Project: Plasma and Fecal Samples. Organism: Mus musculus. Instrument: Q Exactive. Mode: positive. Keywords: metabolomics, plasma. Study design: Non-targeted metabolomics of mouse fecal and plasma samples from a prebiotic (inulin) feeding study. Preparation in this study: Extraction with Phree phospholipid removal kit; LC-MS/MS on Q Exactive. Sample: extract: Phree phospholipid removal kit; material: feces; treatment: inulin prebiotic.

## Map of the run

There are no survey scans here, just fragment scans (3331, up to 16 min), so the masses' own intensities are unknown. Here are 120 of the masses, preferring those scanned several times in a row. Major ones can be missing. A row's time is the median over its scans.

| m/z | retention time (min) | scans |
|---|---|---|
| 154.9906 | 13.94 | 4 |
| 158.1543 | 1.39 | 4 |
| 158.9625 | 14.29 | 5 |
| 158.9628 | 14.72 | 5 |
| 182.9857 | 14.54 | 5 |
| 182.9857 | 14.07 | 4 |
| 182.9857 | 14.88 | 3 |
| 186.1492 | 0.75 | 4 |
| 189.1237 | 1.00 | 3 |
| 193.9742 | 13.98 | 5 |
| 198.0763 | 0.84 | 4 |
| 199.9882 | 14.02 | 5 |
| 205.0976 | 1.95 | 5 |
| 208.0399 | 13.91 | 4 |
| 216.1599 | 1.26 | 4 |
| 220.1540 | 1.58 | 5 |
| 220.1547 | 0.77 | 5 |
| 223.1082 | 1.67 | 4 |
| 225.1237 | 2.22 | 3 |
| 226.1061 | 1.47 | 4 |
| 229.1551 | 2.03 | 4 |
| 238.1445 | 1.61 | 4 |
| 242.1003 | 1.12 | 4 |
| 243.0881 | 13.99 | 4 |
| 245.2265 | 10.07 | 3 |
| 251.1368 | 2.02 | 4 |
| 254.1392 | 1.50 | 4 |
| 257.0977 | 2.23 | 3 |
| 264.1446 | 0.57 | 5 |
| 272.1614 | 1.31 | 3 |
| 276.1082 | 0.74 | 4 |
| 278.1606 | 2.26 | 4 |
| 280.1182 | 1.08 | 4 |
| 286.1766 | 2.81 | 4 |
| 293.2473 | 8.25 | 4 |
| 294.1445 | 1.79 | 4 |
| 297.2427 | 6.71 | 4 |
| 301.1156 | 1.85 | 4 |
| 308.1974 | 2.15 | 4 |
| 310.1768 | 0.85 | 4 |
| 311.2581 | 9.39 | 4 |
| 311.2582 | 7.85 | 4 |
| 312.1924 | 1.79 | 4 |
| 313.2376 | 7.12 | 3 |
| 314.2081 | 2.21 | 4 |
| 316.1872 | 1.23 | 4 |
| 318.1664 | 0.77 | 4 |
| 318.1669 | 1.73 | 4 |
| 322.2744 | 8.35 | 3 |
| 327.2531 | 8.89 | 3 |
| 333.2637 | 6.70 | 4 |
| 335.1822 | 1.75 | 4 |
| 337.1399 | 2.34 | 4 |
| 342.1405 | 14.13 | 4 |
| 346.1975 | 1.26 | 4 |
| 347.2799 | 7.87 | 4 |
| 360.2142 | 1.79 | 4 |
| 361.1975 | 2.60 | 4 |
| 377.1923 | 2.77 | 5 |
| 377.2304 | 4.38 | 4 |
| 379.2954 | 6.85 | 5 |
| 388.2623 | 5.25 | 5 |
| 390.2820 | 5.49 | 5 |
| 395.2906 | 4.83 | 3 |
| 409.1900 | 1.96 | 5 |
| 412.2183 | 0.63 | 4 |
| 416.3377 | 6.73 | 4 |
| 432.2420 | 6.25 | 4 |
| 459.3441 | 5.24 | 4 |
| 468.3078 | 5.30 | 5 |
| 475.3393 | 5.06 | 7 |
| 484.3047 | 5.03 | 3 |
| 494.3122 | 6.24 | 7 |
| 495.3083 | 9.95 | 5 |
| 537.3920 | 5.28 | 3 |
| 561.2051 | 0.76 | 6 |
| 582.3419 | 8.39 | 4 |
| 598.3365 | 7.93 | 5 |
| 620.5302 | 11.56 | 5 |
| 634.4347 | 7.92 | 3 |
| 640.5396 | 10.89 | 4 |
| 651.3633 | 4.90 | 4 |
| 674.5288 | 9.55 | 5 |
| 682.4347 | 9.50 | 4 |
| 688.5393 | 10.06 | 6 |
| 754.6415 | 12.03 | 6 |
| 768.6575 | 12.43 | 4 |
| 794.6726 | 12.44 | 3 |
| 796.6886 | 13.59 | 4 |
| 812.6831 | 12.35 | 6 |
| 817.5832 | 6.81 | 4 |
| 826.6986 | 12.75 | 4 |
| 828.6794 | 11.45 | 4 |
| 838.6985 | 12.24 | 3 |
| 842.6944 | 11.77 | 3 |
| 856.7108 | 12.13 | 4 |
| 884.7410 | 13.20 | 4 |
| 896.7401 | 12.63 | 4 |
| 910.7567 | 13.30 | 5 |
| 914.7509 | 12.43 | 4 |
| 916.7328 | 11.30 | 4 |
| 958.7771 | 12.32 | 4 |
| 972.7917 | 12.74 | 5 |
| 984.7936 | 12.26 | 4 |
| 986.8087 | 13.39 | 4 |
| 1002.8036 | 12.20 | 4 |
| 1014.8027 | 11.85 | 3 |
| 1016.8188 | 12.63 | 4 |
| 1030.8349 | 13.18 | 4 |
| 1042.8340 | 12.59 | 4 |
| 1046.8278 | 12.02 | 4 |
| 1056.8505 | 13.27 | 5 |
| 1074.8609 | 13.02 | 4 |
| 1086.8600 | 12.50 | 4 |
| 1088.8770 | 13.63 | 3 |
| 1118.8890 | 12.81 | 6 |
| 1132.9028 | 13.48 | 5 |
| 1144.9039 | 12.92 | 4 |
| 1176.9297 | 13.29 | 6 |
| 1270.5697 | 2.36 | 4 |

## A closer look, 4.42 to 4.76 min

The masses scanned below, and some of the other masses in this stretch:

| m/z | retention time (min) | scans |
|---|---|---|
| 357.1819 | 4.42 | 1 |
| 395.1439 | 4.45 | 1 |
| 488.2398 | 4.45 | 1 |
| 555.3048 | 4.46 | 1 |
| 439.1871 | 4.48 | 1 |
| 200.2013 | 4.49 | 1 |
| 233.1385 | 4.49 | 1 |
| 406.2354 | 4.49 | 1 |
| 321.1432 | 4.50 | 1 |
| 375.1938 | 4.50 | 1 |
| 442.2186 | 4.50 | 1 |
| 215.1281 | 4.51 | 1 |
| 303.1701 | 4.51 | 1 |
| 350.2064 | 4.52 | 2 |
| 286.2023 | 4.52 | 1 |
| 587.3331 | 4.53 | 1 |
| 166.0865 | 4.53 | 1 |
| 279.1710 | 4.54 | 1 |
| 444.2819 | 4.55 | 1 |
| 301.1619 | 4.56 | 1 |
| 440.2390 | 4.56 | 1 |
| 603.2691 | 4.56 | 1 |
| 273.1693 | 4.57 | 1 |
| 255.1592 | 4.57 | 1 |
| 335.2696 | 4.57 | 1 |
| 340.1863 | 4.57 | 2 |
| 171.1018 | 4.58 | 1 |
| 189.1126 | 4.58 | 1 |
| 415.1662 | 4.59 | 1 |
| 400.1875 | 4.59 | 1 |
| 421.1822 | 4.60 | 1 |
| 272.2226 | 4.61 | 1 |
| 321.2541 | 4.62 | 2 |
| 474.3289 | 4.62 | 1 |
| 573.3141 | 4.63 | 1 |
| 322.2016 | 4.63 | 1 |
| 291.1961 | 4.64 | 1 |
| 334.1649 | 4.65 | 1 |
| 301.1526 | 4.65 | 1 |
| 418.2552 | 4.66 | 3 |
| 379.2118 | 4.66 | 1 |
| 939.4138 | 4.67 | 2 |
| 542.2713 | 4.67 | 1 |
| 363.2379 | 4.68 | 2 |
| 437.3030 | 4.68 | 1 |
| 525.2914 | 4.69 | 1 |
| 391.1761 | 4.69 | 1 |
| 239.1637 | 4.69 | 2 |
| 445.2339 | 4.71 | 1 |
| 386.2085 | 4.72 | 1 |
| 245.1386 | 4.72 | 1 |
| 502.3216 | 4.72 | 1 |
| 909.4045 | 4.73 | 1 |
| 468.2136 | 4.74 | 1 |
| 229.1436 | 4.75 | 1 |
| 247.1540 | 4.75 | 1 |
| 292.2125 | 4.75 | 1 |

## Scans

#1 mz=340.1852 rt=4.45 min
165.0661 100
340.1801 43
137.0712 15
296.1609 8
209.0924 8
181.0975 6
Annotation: Tentative composition C16H26N3O5+. This ion alone may not settle the call. Confidence 0.64.
Peak formulas, by exact mass:
  m/z 137.0712 C7H9N2O+
  m/z 165.0661 C8H9N2O2+ loss of C8H17NO3
  m/z 181.0975 C9H13N2O2+ loss of C7H13NO3
  m/z 209.0924 C10H13N2O3+ loss of C6H13NO2
  m/z 296.1609 C14H22N3O4+ loss of C2H4O

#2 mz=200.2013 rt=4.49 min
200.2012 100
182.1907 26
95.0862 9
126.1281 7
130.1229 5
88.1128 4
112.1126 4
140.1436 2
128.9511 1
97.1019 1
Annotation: Ion C12H26NO+, likely [M+H]+ of C12H25NO; structure open. Confidence 0.94.
Peak formulas, by exact mass:
  m/z 88.1128 C5H14N+ loss of C7H12O
  m/z 95.0862 C7H11+
  m/z 97.1019 C7H13+ loss of C5H13NO
  m/z 112.1126 C7H14N+ loss of C5H12O
  m/z 126.1281 C8H16N+ loss of C4H10O
  m/z 130.1229 C7H16NO+ loss of C5H10
  m/z 140.1436 C9H18N+ loss of C3H8O
  m/z 182.1907 C12H24N+ loss of H2O
  m/z 200.2012 C12H26NO+ precursor

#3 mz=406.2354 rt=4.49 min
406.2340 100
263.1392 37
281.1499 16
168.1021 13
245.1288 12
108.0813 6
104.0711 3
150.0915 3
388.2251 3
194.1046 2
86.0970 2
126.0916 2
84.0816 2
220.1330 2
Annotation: By mass alone: 108.0813 C7H10N+, 104.0711 C4H10NO2+, 86.0970 C5H12N+, 84.0816 C5H10N+. Tentative formulas, best first: C21H32N3O5+, score 0.34. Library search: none.

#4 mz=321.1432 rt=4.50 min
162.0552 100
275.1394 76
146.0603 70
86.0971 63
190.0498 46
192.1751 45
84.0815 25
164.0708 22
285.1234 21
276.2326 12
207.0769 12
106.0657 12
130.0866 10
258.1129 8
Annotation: Tentative composition C16H21N2O5+. A better scan would help confirm this. Confidence 0.78.
Peak formulas, by exact mass:
  m/z 84.0815 C5H10N+
  m/z 86.0971 C5H12N+
  m/z 106.0657 C7H8N+
  m/z 130.0866 C6H12NO2+ loss of C10H9NO3
  m/z 146.0603 C9H8NO+ loss of C7H13NO4
  m/z 162.0552 C9H8NO2+ loss of C7H13NO3
  m/z 164.0708 C9H10NO2+ loss of C7H11NO3
  m/z 190.0498 C10H8NO3+ loss of C6H13NO2
  m/z 207.0769 C10H11N2O3+ loss of C6H10O2
  m/z 258.1129 C15H16NO3+ loss of CH5NO2
  m/z 275.1394 C15H19N2O3+ loss of CH2O2
  m/z 285.1234 C16H17N2O3+ loss of 2 H2O

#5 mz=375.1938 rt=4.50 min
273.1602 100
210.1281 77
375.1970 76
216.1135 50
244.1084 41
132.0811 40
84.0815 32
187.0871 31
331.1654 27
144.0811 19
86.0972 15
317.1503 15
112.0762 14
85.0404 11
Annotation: By mass alone: 144.0811 C10H10N+, 132.0811 C9H10N+, 112.0762 C6H10NO+, 86.0972 C5H12N+, 85.0404 C3H5N2O+, 84.0815 C5H10N+. Often a marker: 84.0815 (lysine or pipecolate immonium); isomers are possible. Formula: undetermined. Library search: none.

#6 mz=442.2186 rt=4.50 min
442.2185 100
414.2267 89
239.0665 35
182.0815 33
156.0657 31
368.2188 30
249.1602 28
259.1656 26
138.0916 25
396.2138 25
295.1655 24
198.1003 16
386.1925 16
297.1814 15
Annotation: Precursor loses CH2O2 to 396.2138, C2H2O3 to 368.2188. Tentative formulas, best first: C20H32N3O8+, score 0.85. Top candidate: [M+H]+ of C20H31N3O8. Under C20H32N3O8+: fragments: 414.2267 C19H32N3O7+, 396.2138 C19H30N3O6+, 386.1925 C17H28N3O7+, 368.2188 C18H30N3O5+, 297.1814 C15H25N2O4+, 295.1655 C15H23N2O4+, 259.1656 C12H23N2O4+, 249.1602 C14H21N2O2+, 239.0665 C10H11N2O5+, 182.0815 C9H12NO3+, 156.0657 C7H10NO3+, 138.0916 C8H12NO+. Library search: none.

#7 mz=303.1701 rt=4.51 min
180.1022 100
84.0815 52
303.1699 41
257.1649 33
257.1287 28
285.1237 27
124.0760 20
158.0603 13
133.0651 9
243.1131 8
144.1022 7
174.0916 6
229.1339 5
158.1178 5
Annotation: Ion C17H23N2O3+, likely [M+H]+ of C17H22N2O3; structure open. A better scan would help confirm this. Confidence 0.87.
Peak formulas, by exact mass:
  m/z 84.0815 C5H10N+
  m/z 124.0760 C7H10NO+ loss of C10H13NO2
  m/z 133.0651 C9H9O+ loss of C8H14N2O2
  m/z 144.1022 C7H14NO2+ loss of C10H9NO
  m/z 158.0603 C10H8NO+ loss of C7H15NO2
  m/z 158.1178 C8H16NO2+ loss of C9H7NO
  m/z 174.0916 C11H12NO+ loss of C6H11NO2
  m/z 180.1022 C10H14NO2+ loss of C7H9NO
  m/z 229.1339 C14H17N2O+ loss of C3H6O2
  m/z 243.1131 C14H15N2O2+ loss of C3H8O
  m/z 257.1287 C15H17N2O2+ loss of C2H6O
  m/z 257.1649 C16H21N2O+ loss of CH2O2
  m/z 303.1699 C17H23N2O3+ precursor

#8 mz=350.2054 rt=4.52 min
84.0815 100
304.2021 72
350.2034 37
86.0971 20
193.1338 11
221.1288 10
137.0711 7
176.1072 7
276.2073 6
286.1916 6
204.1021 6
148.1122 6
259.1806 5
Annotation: Tentative composition C18H28N3O4+. Confidence 0.77.
Peak formulas, by exact mass:
  m/z 84.0815 C5H10N+
  m/z 86.0971 C5H12N+
  m/z 137.0711 C7H9N2O+
  m/z 148.1122 C10H14N+
  m/z 176.1072 C11H14NO+ loss of C7H14N2O3
  m/z 193.1338 C11H17N2O+ loss of C7H11NO3
  m/z 204.1021 C12H14NO2+ loss of C6H14N2O2
  m/z 221.1288 C12H17N2O2+ loss of C6H11NO2
  m/z 259.1806 C16H23N2O+ loss of C2H5NO3
  m/z 276.2073 C16H26N3O+ loss of C2H2O3
  m/z 286.1916 C17H24N3O+ loss of CH2O2 + H2O
  m/z 304.2021 C17H26N3O2+ loss of CH2O2

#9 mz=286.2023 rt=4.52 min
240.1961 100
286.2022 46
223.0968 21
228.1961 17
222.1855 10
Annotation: Composition C15H28NO4+; not identified further. Confidence 1.00.
Peak formulas, by exact mass:
  m/z 222.1855 C14H24NO+ loss of CH2O2 + H2O
  m/z 228.1961 C13H26NO2+ loss of C2H2O2
  m/z 240.1961 C14H26NO2+ loss of CH2O2
  m/z 286.2022 C15H28NO4+ precursor

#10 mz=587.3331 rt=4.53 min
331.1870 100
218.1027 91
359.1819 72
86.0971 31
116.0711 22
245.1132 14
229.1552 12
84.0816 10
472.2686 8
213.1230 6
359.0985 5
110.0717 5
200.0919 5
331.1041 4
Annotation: By mass alone: 116.0711 C5H10NO2+, 86.0971 C5H12N+, 84.0816 C5H10N+. Often a marker: 86.0971 (leucine or isoleucine immonium); isomers are possible. Tentative formulas, best first: C32H47N2O8+, score 0.21. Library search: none.

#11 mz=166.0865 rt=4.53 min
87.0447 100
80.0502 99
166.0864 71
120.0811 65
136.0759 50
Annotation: Composition C9H12NO2+; not identified further. Confidence 1.00.
Peak formulas, by exact mass:
  m/z 80.0502 C5H6N+ loss of C4H6O2
  m/z 87.0447 C4H7O2+ loss of C5H5N
  m/z 120.0811 C8H10N+ loss of CH2O2
  m/z 136.0759 C8H10NO+ loss of CH2O
  m/z 166.0864 C9H12NO2+ precursor

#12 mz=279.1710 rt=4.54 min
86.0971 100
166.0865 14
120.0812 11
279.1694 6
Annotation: Likely H-Leu-Phe-OH, CC(C)CC(N)C(=O)NC(Cc1ccccc1)C(=O)O or a close isomer (C15H22N2O3, [M+H]+). Confidence 0.75.
Peak formulas, by exact mass:
  m/z 86.0971 C5H12N+ loss of C10H11NO3
  m/z 120.0812 C8H10N+ loss of C7H13NO3
  m/z 166.0865 C9H12NO2+ loss of C6H11NO
  m/z 279.1694 C15H23N2O3+ precursor
Chance of each structure for C15H22N2O3 [M+H]+:
  H-Leu-Phe-OH, CC(C)CC(N)C(=O)NC(Cc1ccccc1)C(=O)O 0.26
  H-Ile-Phe, CCC(C)C(N)C(=O)NC(Cc1ccccc1)C(=O)O 0.06
  none of these 0.68

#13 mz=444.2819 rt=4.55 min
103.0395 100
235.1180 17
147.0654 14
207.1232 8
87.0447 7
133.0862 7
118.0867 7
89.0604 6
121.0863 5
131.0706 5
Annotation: Ion C19H42NO10+, likely [M+NH4]+ of C19H38O10; structure open. Confidence 0.95.
Peak formulas, by exact mass:
  m/z 87.0447 C4H7O2+
  m/z 89.0604 C4H9O2+
  m/z 103.0395 C4H7O3+
  m/z 121.0863 C5H13O3+
  m/z 131.0706 C6H11O3+
  m/z 133.0862 C6H13O3+
  m/z 147.0654 C6H11O4+
  m/z 207.1232 C9H19O5+
  m/z 235.1180 C10H19O6+
Chance of each structure for C19H38O10 [M+NH4]+:
  CC(C)(C)OC(=O)COCCOCCOCCOCCOCCOCCOCO (in silico) 0.04
  CC(C)OCCOCCOCCOCCOCCOCCOCCOCC(=O)O 0.04
  CCOC(=O)COCCOCCOCCOCCOCCOCCOCCOC 0.03
  none of these 0.89

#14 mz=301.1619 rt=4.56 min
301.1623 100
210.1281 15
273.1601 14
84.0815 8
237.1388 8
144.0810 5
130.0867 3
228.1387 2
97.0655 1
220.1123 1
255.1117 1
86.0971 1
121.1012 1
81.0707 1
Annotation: By mass alone: 144.0810 C10H10N+, 97.0655 C6H9O+, 86.0971 C5H12N+, 84.0815 C5H10N+. Often a marker: 84.0815 (lysine or pipecolate immonium); isomers are possible. Formula: undetermined. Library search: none.

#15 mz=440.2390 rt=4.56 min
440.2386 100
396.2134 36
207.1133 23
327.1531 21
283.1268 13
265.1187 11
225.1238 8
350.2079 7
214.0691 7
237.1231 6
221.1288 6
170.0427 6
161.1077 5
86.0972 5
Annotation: By mass alone: 161.1077 C10H13N2+, 86.0972 C5H12N+. Formula: undetermined. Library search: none.

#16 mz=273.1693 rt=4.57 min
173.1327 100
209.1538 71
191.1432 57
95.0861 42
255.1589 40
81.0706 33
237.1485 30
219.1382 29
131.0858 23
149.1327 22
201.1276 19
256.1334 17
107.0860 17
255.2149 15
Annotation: Ion C14H25O5+, likely [M+H]+ of C14H24O5; structure open. Confidence 0.98.
Peak formulas, by exact mass:
  m/z 81.0706 C6H9+ loss of C8H16O5
  m/z 95.0861 C7H11+ loss of C7H14O5
  m/z 107.0860 C8H11+ loss of C6H14O5
  m/z 131.0858 C10H11+
  m/z 149.1327 C11H17+ loss of C3H8O5
  m/z 173.1327 C13H17+
  m/z 191.1432 C13H19O+
  m/z 201.1276 C14H17O+
  m/z 209.1538 C13H21O2+ loss of CH2O2 + H2O
  m/z 219.1382 C14H19O2+ loss of 3 H2O
  m/z 237.1485 C14H21O3+ loss of 2 H2O
  m/z 255.1589 C14H23O4+ loss of H2O

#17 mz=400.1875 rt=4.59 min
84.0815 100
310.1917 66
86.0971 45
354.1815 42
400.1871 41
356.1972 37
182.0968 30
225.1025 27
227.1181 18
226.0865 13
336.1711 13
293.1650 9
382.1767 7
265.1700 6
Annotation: Tentative composition C21H26N3O5+. Confidence 0.78.
Peak formulas, by exact mass:
  m/z 84.0815 C5H10N+
  m/z 86.0971 C5H12N+
  m/z 182.0968 C13H12N+
  m/z 225.1025 C14H13N2O+ loss of C7H13NO4
  m/z 226.0865 C14H12NO2+ loss of C7H14N2O3
  m/z 227.1181 C14H15N2O+ loss of C7H11NO4
  m/z 265.1700 C18H21N2+ loss of C3H5NO5
  m/z 293.1650 C19H21N2O+ loss of C2H5NO4
  m/z 310.1917 C19H24N3O+ loss of C2H2O4
  m/z 336.1711 C20H22N3O2+ loss of CH2O2 + H2O
  m/z 354.1815 C20H24N3O3+ loss of CH2O2
  m/z 356.1972 C20H26N3O3+ loss of CO2
  m/z 382.1767 C21H24N3O4+ loss of H2O
  m/z 400.1871 C21H26N3O5+ precursor

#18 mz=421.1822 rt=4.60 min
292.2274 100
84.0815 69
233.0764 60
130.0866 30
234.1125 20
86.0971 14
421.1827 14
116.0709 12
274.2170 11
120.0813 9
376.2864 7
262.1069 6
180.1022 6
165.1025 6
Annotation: By mass alone: 130.0866 C6H12NO2+, 120.0813 C8H10N+, 116.0709 C5H10NO2+, 86.0971 C5H12N+, 84.0815 C5H10N+. Often a marker: 84.0815 (lysine or pipecolate immonium); isomers are possible. Formula: undetermined. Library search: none.

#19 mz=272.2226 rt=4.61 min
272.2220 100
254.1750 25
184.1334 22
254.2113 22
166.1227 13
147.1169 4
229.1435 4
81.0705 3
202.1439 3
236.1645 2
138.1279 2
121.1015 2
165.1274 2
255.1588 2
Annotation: Ion C15H30NO3+, likely [M+H]+ of C15H29NO3; structure open. Confidence 0.91.
Peak formulas, by exact mass:
  m/z 81.0705 C6H9+ loss of C9H21NO3
  m/z 121.1015 C9H13+
  m/z 138.1279 C9H16N+ loss of C6H14O3
  m/z 147.1169 C11H15+
  m/z 184.1334 C10H18NO2+ loss of C5H12O
  m/z 202.1439 C10H20NO3+ loss of C5H10
  m/z 254.2113 C15H28NO2+ loss of H2O
  m/z 272.2220 C15H30NO3+ precursor
Chance of each structure for C15H29NO3 [M+H]+:
  CCC(C)CNC(=O)CCCCCCCCC(=O)O (in silico) 0.11
  CCCCCNC(=O)CCCCCCCCC(=O)O (in silico) 0.04
  none of these 0.85

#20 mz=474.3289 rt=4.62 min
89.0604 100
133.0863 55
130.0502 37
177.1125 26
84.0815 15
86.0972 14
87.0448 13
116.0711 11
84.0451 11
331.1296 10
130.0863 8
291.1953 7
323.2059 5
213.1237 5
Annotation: Tentative composition C21H48NO10+. A better scan would help confirm this. Confidence 0.87.
Peak formulas, by exact mass:
  m/z 87.0448 C4H7O2+
  m/z 89.0604 C4H9O2+
  m/z 133.0863 C6H13O3+
  m/z 177.1125 C8H17O4+

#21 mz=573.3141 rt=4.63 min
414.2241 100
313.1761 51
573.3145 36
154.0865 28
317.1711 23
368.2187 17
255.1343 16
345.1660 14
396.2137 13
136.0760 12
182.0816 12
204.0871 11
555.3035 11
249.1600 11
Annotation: Precursor loses H2O to 555.3035. Tentative formulas, best first: C26H45N4O10+, score 0.46. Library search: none.

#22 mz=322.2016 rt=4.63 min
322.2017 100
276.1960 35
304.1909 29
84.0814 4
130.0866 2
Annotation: Composition C18H28NO4+; not identified further. Confidence 1.00.
Peak formulas, by exact mass:
  m/z 84.0814 C5H10N+
  m/z 130.0866 C6H12NO2+ loss of C12H16O2
  m/z 276.1960 C17H26NO2+ loss of CH2O2
  m/z 304.1909 C18H26NO3+ loss of H2O
  m/z 322.2017 C18H28NO4+ precursor

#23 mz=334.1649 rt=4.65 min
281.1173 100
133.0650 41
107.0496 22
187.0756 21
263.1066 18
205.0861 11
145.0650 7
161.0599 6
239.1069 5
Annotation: Composition C18H24NO5+; not identified further. Confidence 1.00.
Peak formulas, by exact mass:
  m/z 107.0496 C7H7O+
  m/z 133.0650 C9H9O+
  m/z 145.0650 C10H9O+ loss of C8H15NO4
  m/z 161.0599 C10H9O2+ loss of C8H15NO3
  m/z 187.0756 C12H11O2+ loss of C6H13NO3
  m/z 205.0861 C12H13O3+ loss of C6H11NO2
  m/z 239.1069 C16H15O2+
  m/z 263.1066 C18H15O2+
  m/z 281.1173 C18H17O3+ loss of 2 H2O + NH3

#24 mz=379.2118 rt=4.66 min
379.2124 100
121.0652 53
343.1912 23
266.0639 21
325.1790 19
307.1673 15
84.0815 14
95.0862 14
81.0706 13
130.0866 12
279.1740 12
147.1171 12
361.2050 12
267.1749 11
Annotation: Precursor loses 2 H2O to 343.1912. By mass alone: 147.1171 C11H15+, 130.0866 C6H12NO2+, 121.0652 C8H9O+, 95.0862 C7H11+, 84.0815 C5H10N+, 81.0706 C6H9+. Often a marker: 84.0815 (lysine or pipecolate immonium); isomers are possible. Formula: undetermined. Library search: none.

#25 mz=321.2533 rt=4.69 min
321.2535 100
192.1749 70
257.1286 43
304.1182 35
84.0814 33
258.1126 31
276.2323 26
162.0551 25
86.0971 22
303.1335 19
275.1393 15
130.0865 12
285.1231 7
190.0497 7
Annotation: Precursor loses CH3NO to 276.2323. By mass alone: 86.0971 C5H12N+, 84.0814 C5H10N+. Often a marker: 86.0971 (leucine or isoleucine immonium), 84.0814 (lysine or pipecolate immonium); isomers are possible. Formula: undetermined. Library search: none.

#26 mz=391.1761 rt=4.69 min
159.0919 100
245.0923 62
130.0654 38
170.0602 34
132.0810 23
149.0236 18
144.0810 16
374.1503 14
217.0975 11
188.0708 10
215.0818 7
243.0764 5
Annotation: C22H22N4O3, seen as [M+H]+. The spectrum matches H-trp-trp-oh, NC(Cc1c[nH]c2ccccc12)C(=O)NC(Cc1c[nH]c2ccccc12)C(=O)O (MSI level 2).
Peak formulas, by exact mass:
  m/z 130.0654 C9H8N+ indolylmethyl (quinolinium)
  m/z 132.0810 C9H10N+ (*Cc1c[nH]c2ccccc12)
  m/z 144.0810 C10H10N+
  m/z 149.0236 C8H5O3+
  m/z 159.0919 C10H11N2+ tryptophan immonium
  m/z 170.0602 C11H8NO+
  m/z 188.0708 C11H10NO2+ (*C(Cc1c[nH]c2ccccc12)C(=O)O)
  m/z 215.0818 C12H11N2O2+ loss of C10H12N2O
  m/z 217.0975 C12H13N2O2+ loss of C10H10N2O
  m/z 243.0764 C13H11N2O3+ loss of C9H12N2
  m/z 245.0923 C13H13N2O3+ loss of C9H10N2
  m/z 374.1503 C22H20N3O3+ loss of NH3

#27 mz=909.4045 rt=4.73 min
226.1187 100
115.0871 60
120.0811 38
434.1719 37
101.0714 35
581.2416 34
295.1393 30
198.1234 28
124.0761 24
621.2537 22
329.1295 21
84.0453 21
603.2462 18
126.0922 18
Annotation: By mass alone: 126.0922 C7H12NO+, 124.0761 C7H10NO+, 120.0811 C8H10N+, 115.0871 C5H11N2O+, 101.0714 C4H9N2O+, 84.0453 C4H6NO+. Often a marker: 120.0811 (phenylalanine immonium), 84.0453 (glutamate or glutamine fragment); isomers are possible. Formula: undetermined. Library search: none.

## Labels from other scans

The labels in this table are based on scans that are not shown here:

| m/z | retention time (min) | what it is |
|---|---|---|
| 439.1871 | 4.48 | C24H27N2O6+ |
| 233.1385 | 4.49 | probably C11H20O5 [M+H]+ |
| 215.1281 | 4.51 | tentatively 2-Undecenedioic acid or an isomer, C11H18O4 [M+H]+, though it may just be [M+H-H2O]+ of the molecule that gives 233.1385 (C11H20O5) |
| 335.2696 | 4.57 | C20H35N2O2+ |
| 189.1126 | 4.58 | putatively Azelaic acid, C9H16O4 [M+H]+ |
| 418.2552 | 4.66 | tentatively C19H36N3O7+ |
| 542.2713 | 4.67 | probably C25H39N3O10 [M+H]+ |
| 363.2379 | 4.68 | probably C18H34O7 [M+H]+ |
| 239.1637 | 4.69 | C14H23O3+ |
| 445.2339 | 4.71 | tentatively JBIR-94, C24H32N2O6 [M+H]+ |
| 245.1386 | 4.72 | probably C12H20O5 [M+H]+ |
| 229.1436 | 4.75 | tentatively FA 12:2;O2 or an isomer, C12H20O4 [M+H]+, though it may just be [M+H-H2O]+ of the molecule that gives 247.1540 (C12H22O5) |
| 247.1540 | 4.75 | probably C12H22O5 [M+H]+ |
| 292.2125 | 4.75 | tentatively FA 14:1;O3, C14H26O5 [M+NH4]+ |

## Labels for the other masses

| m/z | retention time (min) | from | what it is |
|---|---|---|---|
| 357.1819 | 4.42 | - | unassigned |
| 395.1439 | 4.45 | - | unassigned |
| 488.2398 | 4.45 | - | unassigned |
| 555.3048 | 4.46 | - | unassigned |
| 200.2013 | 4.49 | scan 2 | probably C12H25NO [M+H]+ |
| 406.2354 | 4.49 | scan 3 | unassigned |
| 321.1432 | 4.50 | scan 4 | tentatively C16H21N2O5+ |
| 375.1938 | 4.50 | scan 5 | unassigned |
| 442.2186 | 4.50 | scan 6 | unassigned |
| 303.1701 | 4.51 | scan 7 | probably C17H22N2O3 [M+H]+ |
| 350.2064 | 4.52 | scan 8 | tentatively C18H28N3O4+ |
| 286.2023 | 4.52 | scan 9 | C15H28NO4+ |
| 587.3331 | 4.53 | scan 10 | unassigned |
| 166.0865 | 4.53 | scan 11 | C9H12NO2+ |
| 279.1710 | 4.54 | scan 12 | likely H-Leu-Phe-OH or an isomer, C15H22N2O3 [M+H]+ |
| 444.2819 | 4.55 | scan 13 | probably C19H38O10 [M+NH4]+ |
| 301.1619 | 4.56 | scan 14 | unassigned |
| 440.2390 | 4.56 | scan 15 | unassigned |
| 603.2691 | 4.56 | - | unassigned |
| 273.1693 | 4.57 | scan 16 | probably C14H24O5 [M+H]+ |
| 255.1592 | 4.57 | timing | probably [M+H-H2O]+ of the molecule that gives 273.1693 (C14H24O5) |
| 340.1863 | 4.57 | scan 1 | tentatively C16H26N3O5+ |
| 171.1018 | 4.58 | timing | probably [M+H-H2O]+ of the molecule that gives 189.1126 (putatively Azelaic acid) |
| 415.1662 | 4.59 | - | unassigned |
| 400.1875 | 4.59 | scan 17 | tentatively C21H26N3O5+ |
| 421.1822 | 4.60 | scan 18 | unassigned |
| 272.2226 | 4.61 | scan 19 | probably C15H29NO3 [M+H]+ |
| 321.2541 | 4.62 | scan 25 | unassigned |
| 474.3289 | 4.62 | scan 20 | tentatively C21H48NO10+ |
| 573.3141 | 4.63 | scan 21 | unassigned |
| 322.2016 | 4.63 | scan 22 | C18H28NO4+ |
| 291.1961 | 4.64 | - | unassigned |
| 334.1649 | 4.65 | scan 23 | C18H24NO5+ |
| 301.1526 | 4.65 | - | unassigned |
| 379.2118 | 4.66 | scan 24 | unassigned |
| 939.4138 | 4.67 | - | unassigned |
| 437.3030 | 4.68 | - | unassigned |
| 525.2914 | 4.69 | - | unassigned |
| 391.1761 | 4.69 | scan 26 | putatively H-trp-trp-oh, C22H22N4O3 [M+H]+ |
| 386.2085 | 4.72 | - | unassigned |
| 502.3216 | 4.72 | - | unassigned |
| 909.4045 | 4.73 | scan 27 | unassigned |
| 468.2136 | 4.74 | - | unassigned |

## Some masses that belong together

- At 4.57 min, 2 masses probably come from one molecule, C14H24O5: 273.1693 [M+H]+ and 255.1592 [M+H-H2O]+.
- At 4.58 min, 2 masses probably come from one molecule, putatively Azelaic acid (C9H16O4): 189.1126 [M+H]+ and 171.1018 [M+H-H2O]+.